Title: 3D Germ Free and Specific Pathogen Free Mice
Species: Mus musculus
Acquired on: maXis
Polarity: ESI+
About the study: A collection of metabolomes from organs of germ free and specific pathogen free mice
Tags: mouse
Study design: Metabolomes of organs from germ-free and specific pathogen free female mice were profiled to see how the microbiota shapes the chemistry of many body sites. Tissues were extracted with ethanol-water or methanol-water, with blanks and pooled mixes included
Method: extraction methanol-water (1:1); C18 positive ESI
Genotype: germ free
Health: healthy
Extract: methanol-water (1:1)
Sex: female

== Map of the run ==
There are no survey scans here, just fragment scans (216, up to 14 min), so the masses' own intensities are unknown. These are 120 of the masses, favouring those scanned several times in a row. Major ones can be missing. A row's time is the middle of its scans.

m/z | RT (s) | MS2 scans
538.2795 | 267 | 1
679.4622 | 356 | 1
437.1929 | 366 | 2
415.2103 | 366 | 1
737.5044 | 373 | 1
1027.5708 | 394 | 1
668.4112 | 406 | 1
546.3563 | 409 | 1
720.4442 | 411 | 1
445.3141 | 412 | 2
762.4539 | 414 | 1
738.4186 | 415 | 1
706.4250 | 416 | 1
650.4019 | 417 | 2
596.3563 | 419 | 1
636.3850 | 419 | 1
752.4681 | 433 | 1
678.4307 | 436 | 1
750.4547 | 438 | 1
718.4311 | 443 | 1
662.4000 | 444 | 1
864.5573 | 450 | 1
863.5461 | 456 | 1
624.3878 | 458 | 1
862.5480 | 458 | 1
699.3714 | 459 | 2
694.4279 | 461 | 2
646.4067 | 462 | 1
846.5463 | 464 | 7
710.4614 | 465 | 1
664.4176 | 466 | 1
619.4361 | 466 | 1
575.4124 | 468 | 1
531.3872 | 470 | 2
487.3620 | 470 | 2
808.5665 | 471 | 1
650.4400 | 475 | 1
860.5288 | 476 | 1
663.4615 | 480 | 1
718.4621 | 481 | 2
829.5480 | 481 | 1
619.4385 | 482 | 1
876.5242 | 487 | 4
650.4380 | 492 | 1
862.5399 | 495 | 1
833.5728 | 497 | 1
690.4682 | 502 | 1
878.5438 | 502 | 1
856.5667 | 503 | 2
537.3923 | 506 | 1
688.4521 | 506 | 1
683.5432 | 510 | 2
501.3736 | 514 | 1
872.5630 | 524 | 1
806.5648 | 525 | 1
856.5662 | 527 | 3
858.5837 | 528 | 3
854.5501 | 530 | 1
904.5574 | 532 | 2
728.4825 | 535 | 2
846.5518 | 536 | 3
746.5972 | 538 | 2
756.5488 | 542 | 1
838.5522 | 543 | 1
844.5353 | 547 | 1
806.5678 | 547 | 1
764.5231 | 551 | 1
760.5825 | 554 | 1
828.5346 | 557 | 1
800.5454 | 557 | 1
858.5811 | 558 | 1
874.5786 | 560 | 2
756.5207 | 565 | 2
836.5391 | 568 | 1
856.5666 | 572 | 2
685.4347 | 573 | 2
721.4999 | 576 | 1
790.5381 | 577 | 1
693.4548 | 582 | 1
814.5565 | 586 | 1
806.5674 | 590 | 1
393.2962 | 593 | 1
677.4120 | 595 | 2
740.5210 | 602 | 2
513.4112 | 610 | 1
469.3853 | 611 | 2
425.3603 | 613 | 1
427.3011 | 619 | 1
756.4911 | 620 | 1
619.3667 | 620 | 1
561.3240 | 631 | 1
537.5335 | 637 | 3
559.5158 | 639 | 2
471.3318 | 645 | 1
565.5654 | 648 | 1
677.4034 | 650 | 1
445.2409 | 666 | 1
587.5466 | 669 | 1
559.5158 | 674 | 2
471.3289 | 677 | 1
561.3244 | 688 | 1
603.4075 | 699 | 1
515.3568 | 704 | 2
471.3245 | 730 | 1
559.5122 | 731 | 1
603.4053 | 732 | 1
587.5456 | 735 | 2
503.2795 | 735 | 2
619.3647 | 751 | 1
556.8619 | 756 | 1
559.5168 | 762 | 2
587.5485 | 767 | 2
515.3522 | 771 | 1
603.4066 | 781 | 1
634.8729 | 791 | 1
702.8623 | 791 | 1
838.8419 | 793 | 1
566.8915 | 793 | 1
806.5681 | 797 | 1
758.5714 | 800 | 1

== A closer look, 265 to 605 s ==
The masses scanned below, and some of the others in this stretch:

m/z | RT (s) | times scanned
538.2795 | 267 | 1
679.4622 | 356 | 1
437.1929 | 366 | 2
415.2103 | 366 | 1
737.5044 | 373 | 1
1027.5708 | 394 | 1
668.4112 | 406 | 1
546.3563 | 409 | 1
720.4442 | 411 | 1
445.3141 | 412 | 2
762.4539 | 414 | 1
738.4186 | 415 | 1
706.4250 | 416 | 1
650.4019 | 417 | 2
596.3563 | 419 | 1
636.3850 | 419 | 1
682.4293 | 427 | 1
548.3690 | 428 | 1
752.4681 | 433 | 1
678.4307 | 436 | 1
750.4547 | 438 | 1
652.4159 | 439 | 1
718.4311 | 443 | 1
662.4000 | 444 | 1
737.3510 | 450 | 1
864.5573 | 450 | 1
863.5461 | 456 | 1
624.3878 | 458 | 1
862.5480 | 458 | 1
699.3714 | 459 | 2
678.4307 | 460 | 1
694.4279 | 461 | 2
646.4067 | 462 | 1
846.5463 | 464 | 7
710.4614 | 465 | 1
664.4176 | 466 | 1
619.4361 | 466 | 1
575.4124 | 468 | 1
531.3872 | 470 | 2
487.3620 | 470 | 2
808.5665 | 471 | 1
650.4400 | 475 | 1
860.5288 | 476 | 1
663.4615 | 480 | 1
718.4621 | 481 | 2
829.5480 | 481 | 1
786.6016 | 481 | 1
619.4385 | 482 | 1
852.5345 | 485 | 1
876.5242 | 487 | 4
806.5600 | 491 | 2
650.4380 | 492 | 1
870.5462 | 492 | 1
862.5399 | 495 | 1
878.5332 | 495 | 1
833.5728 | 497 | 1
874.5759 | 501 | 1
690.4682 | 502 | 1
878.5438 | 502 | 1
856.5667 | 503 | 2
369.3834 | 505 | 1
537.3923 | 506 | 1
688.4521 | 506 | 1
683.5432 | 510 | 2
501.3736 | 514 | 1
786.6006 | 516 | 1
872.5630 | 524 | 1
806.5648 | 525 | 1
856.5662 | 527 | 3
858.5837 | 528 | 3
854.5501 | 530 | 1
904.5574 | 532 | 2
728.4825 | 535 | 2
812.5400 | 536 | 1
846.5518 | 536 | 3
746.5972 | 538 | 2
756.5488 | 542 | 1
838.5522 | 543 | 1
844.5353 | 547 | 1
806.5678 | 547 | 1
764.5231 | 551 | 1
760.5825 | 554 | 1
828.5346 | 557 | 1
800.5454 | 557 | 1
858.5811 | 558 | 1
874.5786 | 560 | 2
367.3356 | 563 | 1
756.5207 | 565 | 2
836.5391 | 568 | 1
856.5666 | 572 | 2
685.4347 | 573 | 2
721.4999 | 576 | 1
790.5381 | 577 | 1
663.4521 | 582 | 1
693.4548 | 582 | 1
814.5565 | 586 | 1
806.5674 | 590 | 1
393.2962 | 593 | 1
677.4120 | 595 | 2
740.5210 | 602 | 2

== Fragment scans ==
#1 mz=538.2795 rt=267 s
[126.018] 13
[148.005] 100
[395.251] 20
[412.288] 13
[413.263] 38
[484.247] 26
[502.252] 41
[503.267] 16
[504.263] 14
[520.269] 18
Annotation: C26H45NNaO7S+; most likely C26H45NO7S as [M+Na]+. No structure assigned.
Fragment ions: 126.018: C5H4NO3+ | 148.005: C2H7NNaO3S+ | 395.251: C22H37NO3S+• | 412.288: C23H42NO3S+ | 520.269: C26H43NNaO6S+ (H2O lost)

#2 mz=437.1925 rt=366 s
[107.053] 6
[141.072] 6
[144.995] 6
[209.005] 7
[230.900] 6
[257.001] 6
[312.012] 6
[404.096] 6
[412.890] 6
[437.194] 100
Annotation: Best ion formula, uncertain: C24H30NaO6+.

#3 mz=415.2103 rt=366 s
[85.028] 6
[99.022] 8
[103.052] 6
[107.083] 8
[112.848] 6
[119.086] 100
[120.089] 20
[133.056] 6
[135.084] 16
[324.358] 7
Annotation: C24H31O6+; most likely C24H30O6 as [M+H]+. No structure assigned.
Fragment ions: 85.028: C4H5O2+ | 119.086: C9H11+
Ranked candidates for C24H32O7 [M+H-H2O]+: COCC(Cc1ccc(OC)c(OC)c1)C(COC)Cc1cc(OC)c2c(c1)OCO2: 13% | other: 87%

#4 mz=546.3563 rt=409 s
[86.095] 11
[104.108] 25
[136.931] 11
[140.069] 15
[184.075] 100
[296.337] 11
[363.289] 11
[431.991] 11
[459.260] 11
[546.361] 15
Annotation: Likely the lipid LPC 20:3 (C28H52NO7P, [M+H]+).
Fragment ions: 104.108: C5H14NO+ | 363.289: C23H39O3+ | 546.361: C28H53NO7P+ (precursor)

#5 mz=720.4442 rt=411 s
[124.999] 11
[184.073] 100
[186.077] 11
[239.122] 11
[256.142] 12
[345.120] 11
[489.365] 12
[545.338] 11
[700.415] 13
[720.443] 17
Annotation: C36H67NO11P+; most likely C36H66NO11P as [M+H]+. No structure assigned. Class: Glycerophospholipids.

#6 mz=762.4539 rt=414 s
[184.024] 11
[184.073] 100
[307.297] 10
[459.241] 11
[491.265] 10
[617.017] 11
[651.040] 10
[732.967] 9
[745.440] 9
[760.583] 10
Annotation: Best ion formula, uncertain: C38H69NO12P+.
Fragment ions: 184.024: C7H6NO5+

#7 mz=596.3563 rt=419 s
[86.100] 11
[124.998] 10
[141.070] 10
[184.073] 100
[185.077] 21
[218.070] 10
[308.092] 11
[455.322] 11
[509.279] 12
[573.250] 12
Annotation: A weak lead: PC 20:1;O2, C28H54NO10P, [M+H]+.
Fragment ions: 141.070: C11H9+

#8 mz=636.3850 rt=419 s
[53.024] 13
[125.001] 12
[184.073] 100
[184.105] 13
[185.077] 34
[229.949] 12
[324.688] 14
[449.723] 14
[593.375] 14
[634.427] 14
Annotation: Best ion formula, uncertain: C31H59NO10P+.

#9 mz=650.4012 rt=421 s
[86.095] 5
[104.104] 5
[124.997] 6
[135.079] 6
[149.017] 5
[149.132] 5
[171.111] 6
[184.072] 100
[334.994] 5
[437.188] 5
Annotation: Likely the lipid PC 24:2;O2 (C32H60NO10P, [M+H]+).
Fragment ions: 149.132: C11H17+

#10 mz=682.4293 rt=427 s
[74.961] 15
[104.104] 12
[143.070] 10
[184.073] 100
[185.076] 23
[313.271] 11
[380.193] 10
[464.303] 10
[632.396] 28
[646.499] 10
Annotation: Formula: undetermined. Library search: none.

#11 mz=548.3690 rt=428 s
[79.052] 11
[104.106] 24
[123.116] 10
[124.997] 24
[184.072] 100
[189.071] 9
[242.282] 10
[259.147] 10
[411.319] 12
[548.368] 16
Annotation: A weak lead: LPC 20:2 or its isomer PC O-20:2, C28H54NO7P, [M+H]+.
Fragment ions: 123.116: C9H15+ | 548.368: C28H55NO7P+ (precursor)

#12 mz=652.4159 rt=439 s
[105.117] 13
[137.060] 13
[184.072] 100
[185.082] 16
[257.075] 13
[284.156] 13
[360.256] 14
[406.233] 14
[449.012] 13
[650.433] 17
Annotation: Best ion formula, uncertain: C32H63NO10P+. This scan alone may not settle the call.
Fragment ions: 137.060: C8H9O2+ | 185.082: C9H13O4+ | 406.233: C19H37NO6P+

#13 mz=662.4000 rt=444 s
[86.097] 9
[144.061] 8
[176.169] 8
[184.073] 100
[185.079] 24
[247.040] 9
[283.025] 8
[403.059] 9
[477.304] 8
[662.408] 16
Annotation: Best ion formula, uncertain: C33H61NO10P+.
Fragment ions: 86.097: C5H12N+ | 662.408: C33H61NO10P+ (precursor)

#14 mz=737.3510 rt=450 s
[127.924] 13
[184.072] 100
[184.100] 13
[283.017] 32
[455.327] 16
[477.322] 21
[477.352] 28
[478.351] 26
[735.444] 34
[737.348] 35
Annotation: Formula: undetermined. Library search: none.

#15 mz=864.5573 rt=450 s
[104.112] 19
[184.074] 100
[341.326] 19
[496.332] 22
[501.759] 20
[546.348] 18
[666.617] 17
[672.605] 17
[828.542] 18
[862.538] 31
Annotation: Best ion formula, uncertain: C44H83NO13P+. This ion alone may not settle the call.

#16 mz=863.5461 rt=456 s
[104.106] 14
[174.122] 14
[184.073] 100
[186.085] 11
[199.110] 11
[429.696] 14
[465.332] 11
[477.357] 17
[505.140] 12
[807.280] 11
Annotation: Best ion formula, uncertain: C44H81NO13P+. The selected precursor is its M+1 isotope peak.

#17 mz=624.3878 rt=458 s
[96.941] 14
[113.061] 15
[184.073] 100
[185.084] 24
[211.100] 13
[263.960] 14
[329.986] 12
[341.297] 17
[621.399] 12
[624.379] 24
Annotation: Best ion formula, uncertain: C30H59NO10P+.
Fragment ions: 185.084: C12H11NO+• | 211.100: C14H13NO+•

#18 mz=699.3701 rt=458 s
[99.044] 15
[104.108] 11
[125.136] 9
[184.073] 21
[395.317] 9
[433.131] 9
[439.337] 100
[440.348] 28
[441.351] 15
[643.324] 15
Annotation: Best ion formula, uncertain: C37H56NaO11+.
Fragment ions: 99.044: C5H7O2+ | 395.317: C24H43O4+ | 439.337: C24H48NaO5+

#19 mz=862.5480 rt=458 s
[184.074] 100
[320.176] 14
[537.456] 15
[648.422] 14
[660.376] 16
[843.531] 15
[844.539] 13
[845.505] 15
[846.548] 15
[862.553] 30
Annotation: Best ion formula, uncertain: C44H81NO13P+. This scan alone may not settle the call.

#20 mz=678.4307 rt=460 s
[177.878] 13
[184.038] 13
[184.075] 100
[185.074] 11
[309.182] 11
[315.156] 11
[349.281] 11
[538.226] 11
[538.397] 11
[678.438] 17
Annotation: Formula: undetermined. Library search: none.

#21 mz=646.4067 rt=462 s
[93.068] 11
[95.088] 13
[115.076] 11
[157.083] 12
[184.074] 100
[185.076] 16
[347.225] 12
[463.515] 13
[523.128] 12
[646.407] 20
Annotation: Best ion formula, uncertain: C33H61NO9P+. Class: Glycerophospholipids.
Fragment ions: 115.076: C6H11O2+ | 347.225: C24H29NO+• | 646.407: C33H61NO9P+ (precursor)

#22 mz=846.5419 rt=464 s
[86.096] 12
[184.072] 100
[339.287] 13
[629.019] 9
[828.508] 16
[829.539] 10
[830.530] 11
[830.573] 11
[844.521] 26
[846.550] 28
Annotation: Best ion formula, uncertain: C44H81NO12P+. This scan alone may not settle the call.
Fragment ions: 86.096: C5H12N+ | 830.530: C44H79O12P+• | 846.550: C44H81NO12P+ (precursor)

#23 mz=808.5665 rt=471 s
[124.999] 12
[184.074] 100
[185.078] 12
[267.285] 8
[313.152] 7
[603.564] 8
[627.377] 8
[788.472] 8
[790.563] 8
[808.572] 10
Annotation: [M+H]+ of C42H82NO11P; a weak lead is CCCCCCCCCCCCCCCC(=O)OCC(COP(=O)([O-])OCC[N+](C)(C)C)OC(=O)CCCCCCCC1OOC(CCCCCCCC)O1 or something close to it.
Fragment ions: 790.563: C42H81NO10P+ (H2O lost) | 808.572: C42H83NO11P+ (precursor)

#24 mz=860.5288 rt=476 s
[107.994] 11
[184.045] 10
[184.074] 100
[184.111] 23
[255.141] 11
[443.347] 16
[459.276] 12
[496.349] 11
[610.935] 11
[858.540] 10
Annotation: Best ion formula, uncertain: C44H79NO13P+. This scan alone may not settle the call.
Fragment ions: 107.994: CH2NO5+ | 184.045: C4H10NO7+ | 184.111: C13H14N+ | 459.276: C27H39O6+ | 496.349: C24H50NO9+

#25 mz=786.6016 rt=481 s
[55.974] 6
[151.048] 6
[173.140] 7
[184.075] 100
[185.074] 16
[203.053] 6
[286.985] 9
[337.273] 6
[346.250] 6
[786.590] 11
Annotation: Composition C44H85NO8P+; not identified further.
Fragment ions: 337.273: C21H37O3+ | 346.250: C18H37NO3P+

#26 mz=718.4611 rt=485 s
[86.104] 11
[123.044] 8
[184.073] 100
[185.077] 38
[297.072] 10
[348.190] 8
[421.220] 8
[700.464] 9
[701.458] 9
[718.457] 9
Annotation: A weak lead: PS 31:2, C37H68NO10P, [M+H]+. This scan alone may not settle the call.
Fragment ions: 123.044: C7H7O2+ | 297.072: C10H18O8P+ | 421.220: C16H38O10P+ | 718.457: C37H69NO10P+ (precursor)

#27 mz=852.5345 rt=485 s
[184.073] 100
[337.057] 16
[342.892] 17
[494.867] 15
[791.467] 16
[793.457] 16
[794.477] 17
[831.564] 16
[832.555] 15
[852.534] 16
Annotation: A weak lead: PC 38:7;O3, C46H78NO11P, [M+H]+. This scan alone may not settle the call.
Fragment ions: 794.477: C43H71O11P+• | 852.534: C46H79NO11P+ (precursor)

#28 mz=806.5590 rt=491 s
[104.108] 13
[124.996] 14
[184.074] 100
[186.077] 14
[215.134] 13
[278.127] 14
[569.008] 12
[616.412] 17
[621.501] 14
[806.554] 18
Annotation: Best ion formula, uncertain: C42H81NO11P+. This scan alone may not settle the call.
Fragment ions: 104.108: C5H14NO+ | 616.412: C33H61O8P+• | 621.501: C38H70O4P+ | 806.554: C42H81NO11P+ (precursor)

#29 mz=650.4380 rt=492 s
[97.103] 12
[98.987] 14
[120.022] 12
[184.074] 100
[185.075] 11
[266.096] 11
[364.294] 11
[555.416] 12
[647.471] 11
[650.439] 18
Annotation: C33H65NO9P+; most likely C33H64NO9P as [M+H]+. No structure assigned. Class: Glycerophospholipids.
Fragment ions: 555.416: C32H60O5P+ (CH5NO4 lost) | 650.439: C33H65NO9P+ (precursor)

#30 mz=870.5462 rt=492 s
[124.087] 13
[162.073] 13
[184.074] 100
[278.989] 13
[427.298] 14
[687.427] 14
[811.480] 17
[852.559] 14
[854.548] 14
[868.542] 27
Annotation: Composition C46H81NO12P+; not identified further. This scan alone may not settle the call.

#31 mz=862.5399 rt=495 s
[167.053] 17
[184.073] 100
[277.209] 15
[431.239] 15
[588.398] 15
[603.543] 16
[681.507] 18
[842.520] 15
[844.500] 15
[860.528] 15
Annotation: Best ion formula, uncertain: C44H81NO13P+. This scan alone may not settle the call.

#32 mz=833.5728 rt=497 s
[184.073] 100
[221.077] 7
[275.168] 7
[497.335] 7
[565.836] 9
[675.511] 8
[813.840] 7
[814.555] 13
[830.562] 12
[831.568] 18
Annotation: C44H83NO11P+; most likely C44H82NO11P as [M+H]+. No structure assigned. The selected precursor is its M+1 isotope peak.

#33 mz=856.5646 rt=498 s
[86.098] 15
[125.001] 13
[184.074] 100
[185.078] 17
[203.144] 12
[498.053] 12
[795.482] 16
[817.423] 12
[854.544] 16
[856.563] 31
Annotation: Best ion formula, uncertain: C46H83NO11P+.

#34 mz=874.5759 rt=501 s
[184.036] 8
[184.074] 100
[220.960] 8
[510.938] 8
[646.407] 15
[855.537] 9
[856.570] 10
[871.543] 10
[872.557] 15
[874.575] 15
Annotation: Best ion formula, uncertain: C46H85NO12P+.
Fragment ions: 646.407: C33H61NO9P+ | 856.570: C46H83NO11P+ (H2O lost) | 874.575: C46H85NO12P+ (precursor)

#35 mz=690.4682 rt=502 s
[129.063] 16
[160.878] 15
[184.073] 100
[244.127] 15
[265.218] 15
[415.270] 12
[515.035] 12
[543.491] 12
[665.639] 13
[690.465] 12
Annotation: Likely the lipid PS 30:0 (C36H70NO10P, [M+H-H2O]+).
Fragment ions: 543.491: C33H68O3P+ | 690.465: C36H69NO9P+ (precursor)

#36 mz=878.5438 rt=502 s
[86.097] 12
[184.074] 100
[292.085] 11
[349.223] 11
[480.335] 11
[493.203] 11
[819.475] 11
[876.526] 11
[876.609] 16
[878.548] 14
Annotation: Neutral losses: C3H9N to 819.475. Fragments with one fitting formula: 86.097 C5H12N+. Formula: undetermined. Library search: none.

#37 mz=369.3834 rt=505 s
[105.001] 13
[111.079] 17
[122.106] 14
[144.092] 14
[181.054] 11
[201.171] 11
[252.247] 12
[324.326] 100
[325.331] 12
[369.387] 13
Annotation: C23H49N2O+; most likely C23H48N2O as [M+H]+. No structure assigned.

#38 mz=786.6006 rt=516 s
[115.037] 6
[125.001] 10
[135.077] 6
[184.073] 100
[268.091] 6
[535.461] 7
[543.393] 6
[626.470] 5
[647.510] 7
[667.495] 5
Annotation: Level 3: PC 36:2 | C44H84NO8P | [M+H]+. Sum composition; the individual chains are not resolved.

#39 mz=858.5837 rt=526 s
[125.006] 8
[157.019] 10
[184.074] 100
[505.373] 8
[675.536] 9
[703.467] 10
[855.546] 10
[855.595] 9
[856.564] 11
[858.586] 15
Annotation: Composition C46H85NO11P+; not identified further.
Fragment ions: 505.373: C27H53O8+ | 858.586: C46H85NO11P+ (precursor)

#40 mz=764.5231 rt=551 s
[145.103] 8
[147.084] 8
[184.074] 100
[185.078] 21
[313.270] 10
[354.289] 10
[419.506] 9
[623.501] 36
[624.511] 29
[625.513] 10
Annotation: Composition C43H75NO8P+; not identified further. Class: Glycerophospholipids.
Fragment ions: 354.289: C25H38O+• | 624.511: C37H71NO4P+

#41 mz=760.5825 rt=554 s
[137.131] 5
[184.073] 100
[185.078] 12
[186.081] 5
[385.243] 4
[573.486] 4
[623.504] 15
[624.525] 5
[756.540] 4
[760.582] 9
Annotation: phosphatidylcholine; PC 34:1; C42H82NO8P; [M+H]+.

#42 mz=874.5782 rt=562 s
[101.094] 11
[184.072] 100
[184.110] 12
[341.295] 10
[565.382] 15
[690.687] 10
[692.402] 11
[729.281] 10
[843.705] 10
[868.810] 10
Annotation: Best ion formula, uncertain: C46H85NO12P+.
Fragment ions: 184.110: C6H19NO3P+

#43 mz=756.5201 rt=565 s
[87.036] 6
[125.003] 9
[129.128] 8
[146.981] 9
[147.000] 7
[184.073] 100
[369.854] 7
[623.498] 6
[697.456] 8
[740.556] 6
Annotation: Best ion formula, uncertain: C41H75NO9P+. This scan alone may not settle the call.
Fragment ions: 129.128: C8H17O+

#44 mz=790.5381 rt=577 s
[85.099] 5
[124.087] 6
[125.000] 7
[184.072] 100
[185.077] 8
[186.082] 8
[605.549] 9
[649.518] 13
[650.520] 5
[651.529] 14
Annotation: Composition C45H77NO8P+; not identified further.
Fragment ions: 125.000: C2H6O4P+ | 605.549: C39H73O4+ | 649.518: C43H69O4+

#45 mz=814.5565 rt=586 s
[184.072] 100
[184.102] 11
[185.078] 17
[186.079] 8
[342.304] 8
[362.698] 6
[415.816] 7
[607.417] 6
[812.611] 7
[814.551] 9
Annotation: Likely the lipid PC 36:4;O2 (C44H80NO10P, [M+H]+).

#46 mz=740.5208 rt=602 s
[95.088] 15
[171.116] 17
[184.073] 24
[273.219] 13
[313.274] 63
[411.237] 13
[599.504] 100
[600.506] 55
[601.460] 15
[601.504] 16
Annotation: Composition C41H75NO8P+; not identified further. Class: Glycerophospholipids.
Fragment ions: 171.116: C13H15+ | 313.274: C19H37O3+ | 599.504: C39H67O4+ | 601.460: C34H66O6P+

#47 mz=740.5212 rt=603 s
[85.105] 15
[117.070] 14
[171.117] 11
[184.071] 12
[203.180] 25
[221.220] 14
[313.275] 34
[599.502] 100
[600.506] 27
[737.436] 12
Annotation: Composition C41H75NO8P+; not identified further.
Fragment ions: 117.070: C9H9+ | 171.117: C13H15+ | 203.180: C15H23+ | 313.275: C19H37O3+ | 599.502: C39H67O4+

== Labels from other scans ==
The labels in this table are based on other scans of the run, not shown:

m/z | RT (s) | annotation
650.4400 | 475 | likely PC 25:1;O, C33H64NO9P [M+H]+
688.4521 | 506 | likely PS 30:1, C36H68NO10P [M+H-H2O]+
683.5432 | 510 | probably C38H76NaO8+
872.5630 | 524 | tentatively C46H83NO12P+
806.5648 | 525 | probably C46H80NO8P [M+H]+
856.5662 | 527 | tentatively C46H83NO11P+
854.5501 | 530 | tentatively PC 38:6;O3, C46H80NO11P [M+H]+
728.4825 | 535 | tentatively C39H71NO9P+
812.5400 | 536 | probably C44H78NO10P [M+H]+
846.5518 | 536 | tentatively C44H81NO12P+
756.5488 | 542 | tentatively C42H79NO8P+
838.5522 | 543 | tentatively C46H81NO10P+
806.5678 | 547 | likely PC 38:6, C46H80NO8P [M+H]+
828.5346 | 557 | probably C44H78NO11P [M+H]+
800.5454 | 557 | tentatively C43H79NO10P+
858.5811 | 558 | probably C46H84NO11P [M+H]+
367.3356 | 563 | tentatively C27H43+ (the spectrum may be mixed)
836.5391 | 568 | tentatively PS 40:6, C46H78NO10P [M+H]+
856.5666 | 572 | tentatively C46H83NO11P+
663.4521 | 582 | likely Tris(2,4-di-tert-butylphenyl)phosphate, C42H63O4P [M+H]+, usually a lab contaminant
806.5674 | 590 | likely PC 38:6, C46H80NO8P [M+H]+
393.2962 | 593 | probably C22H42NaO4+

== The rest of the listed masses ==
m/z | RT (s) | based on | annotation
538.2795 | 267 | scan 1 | probably C26H45NO7S [M+Na]+
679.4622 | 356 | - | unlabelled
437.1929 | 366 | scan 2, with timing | probably [M+Na]+ of the molecule that gives 415.2103 (C24H30O6)
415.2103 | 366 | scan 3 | probably C24H30O6 [M+H]+
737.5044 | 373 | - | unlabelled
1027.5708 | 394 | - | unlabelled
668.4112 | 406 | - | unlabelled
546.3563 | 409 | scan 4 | likely LPC 20:3, C28H52NO7P [M+H]+
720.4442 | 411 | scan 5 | probably C36H66NO11P [M+H]+
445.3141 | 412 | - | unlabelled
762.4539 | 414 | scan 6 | tentatively C38H69NO12P+
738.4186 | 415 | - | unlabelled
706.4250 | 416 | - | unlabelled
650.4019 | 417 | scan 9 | likely PC 24:2;O2, C32H60NO10P [M+H]+
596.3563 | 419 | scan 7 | tentatively PC 20:1;O2, C28H54NO10P [M+H]+
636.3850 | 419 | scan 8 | tentatively C31H59NO10P+
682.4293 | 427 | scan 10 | unlabelled
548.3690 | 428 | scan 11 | tentatively LPC 20:2 or its isomer PC O-20:2, C28H54NO7P [M+H]+
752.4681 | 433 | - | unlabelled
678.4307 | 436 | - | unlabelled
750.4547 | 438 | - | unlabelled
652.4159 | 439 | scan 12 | tentatively C32H63NO10P+
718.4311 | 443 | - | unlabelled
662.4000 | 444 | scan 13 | tentatively C33H61NO10P+
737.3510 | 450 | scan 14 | unlabelled
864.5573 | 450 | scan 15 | tentatively C44H83NO13P+
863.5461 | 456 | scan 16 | perhaps an isotope peak of C44H81NO13P+
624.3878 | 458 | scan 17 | tentatively C30H59NO10P+
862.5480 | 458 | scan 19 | tentatively C44H81NO13P+
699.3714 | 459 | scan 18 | tentatively C37H56NaO11+
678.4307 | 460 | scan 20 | unlabelled
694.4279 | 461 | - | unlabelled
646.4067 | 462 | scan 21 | tentatively C33H61NO9P+
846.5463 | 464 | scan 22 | tentatively C44H81NO12P+
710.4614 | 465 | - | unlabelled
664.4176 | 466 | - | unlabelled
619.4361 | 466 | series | likely a PEG-type polymer or detergent, in a series with steps of C2H4O
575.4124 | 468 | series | likely a PEG-type polymer or detergent, in a series with steps of C2H4O
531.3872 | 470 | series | likely a PEG-type polymer or detergent, in a series with steps of C2H4O
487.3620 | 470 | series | likely a PEG-type polymer or detergent, in a series with steps of C2H4O
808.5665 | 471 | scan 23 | tentatively CCCCCCCCCCCCCCCC(=O)OCC(COP(=O)([O-])OCC[N+](C)(C)C)OC(=O)CCCCCCCC1OOC(CCCCCCCC)O1 or an isomer, C42H82NO11P [M+H]+
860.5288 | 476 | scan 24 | tentatively C44H79NO13P+
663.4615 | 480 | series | likely a PEG-type polymer or detergent, in a series with steps of C2H4O
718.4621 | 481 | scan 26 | tentatively PS 31:2, C37H68NO10P [M+H]+
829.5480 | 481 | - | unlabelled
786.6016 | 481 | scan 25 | C44H85NO8P+
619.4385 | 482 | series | likely a PEG-type polymer or detergent, in a series with steps of C2H4O
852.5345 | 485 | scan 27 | tentatively PC 38:7;O3, C46H78NO11P [M+H]+
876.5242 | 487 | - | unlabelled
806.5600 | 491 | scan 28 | tentatively C42H81NO11P+
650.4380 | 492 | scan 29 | probably C33H64NO9P [M+H]+
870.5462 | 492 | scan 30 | probably C46H81NO12P+
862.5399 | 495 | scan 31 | tentatively C44H81NO13P+
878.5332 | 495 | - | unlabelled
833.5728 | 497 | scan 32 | perhaps an isotope peak of C44H83NO11P+
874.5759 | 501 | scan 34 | tentatively C46H85NO12P+
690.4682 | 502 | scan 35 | likely PS 30:0, C36H70NO10P [M+H-H2O]+
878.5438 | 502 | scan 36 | unlabelled
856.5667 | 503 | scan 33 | tentatively C46H83NO11P+
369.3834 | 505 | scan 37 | probably C23H48N2O [M+H]+
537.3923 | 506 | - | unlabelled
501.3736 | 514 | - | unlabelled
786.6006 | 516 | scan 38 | PC 36:2, C44H84NO8P [M+H]+
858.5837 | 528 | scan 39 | C46H85NO11P+
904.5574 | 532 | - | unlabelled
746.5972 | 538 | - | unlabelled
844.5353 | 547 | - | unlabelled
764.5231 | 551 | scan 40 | C43H75NO8P+
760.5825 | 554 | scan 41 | PC 34:1, C42H82NO8P [M+H]+
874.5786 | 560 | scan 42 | tentatively C46H85NO12P+
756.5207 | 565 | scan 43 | tentatively C41H75NO9P+
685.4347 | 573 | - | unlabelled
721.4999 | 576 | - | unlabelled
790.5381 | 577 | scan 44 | C45H77NO8P+
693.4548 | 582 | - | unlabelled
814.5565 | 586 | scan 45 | likely PC 36:4;O2, C44H80NO10P [M+H]+
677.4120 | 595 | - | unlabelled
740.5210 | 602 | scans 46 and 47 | C41H75NO8P+

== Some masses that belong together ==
- At 366 s, 2 masses probably come from one molecule, C24H30O6: 415.2103 [M+H]+ and 437.1929 [M+Na]+.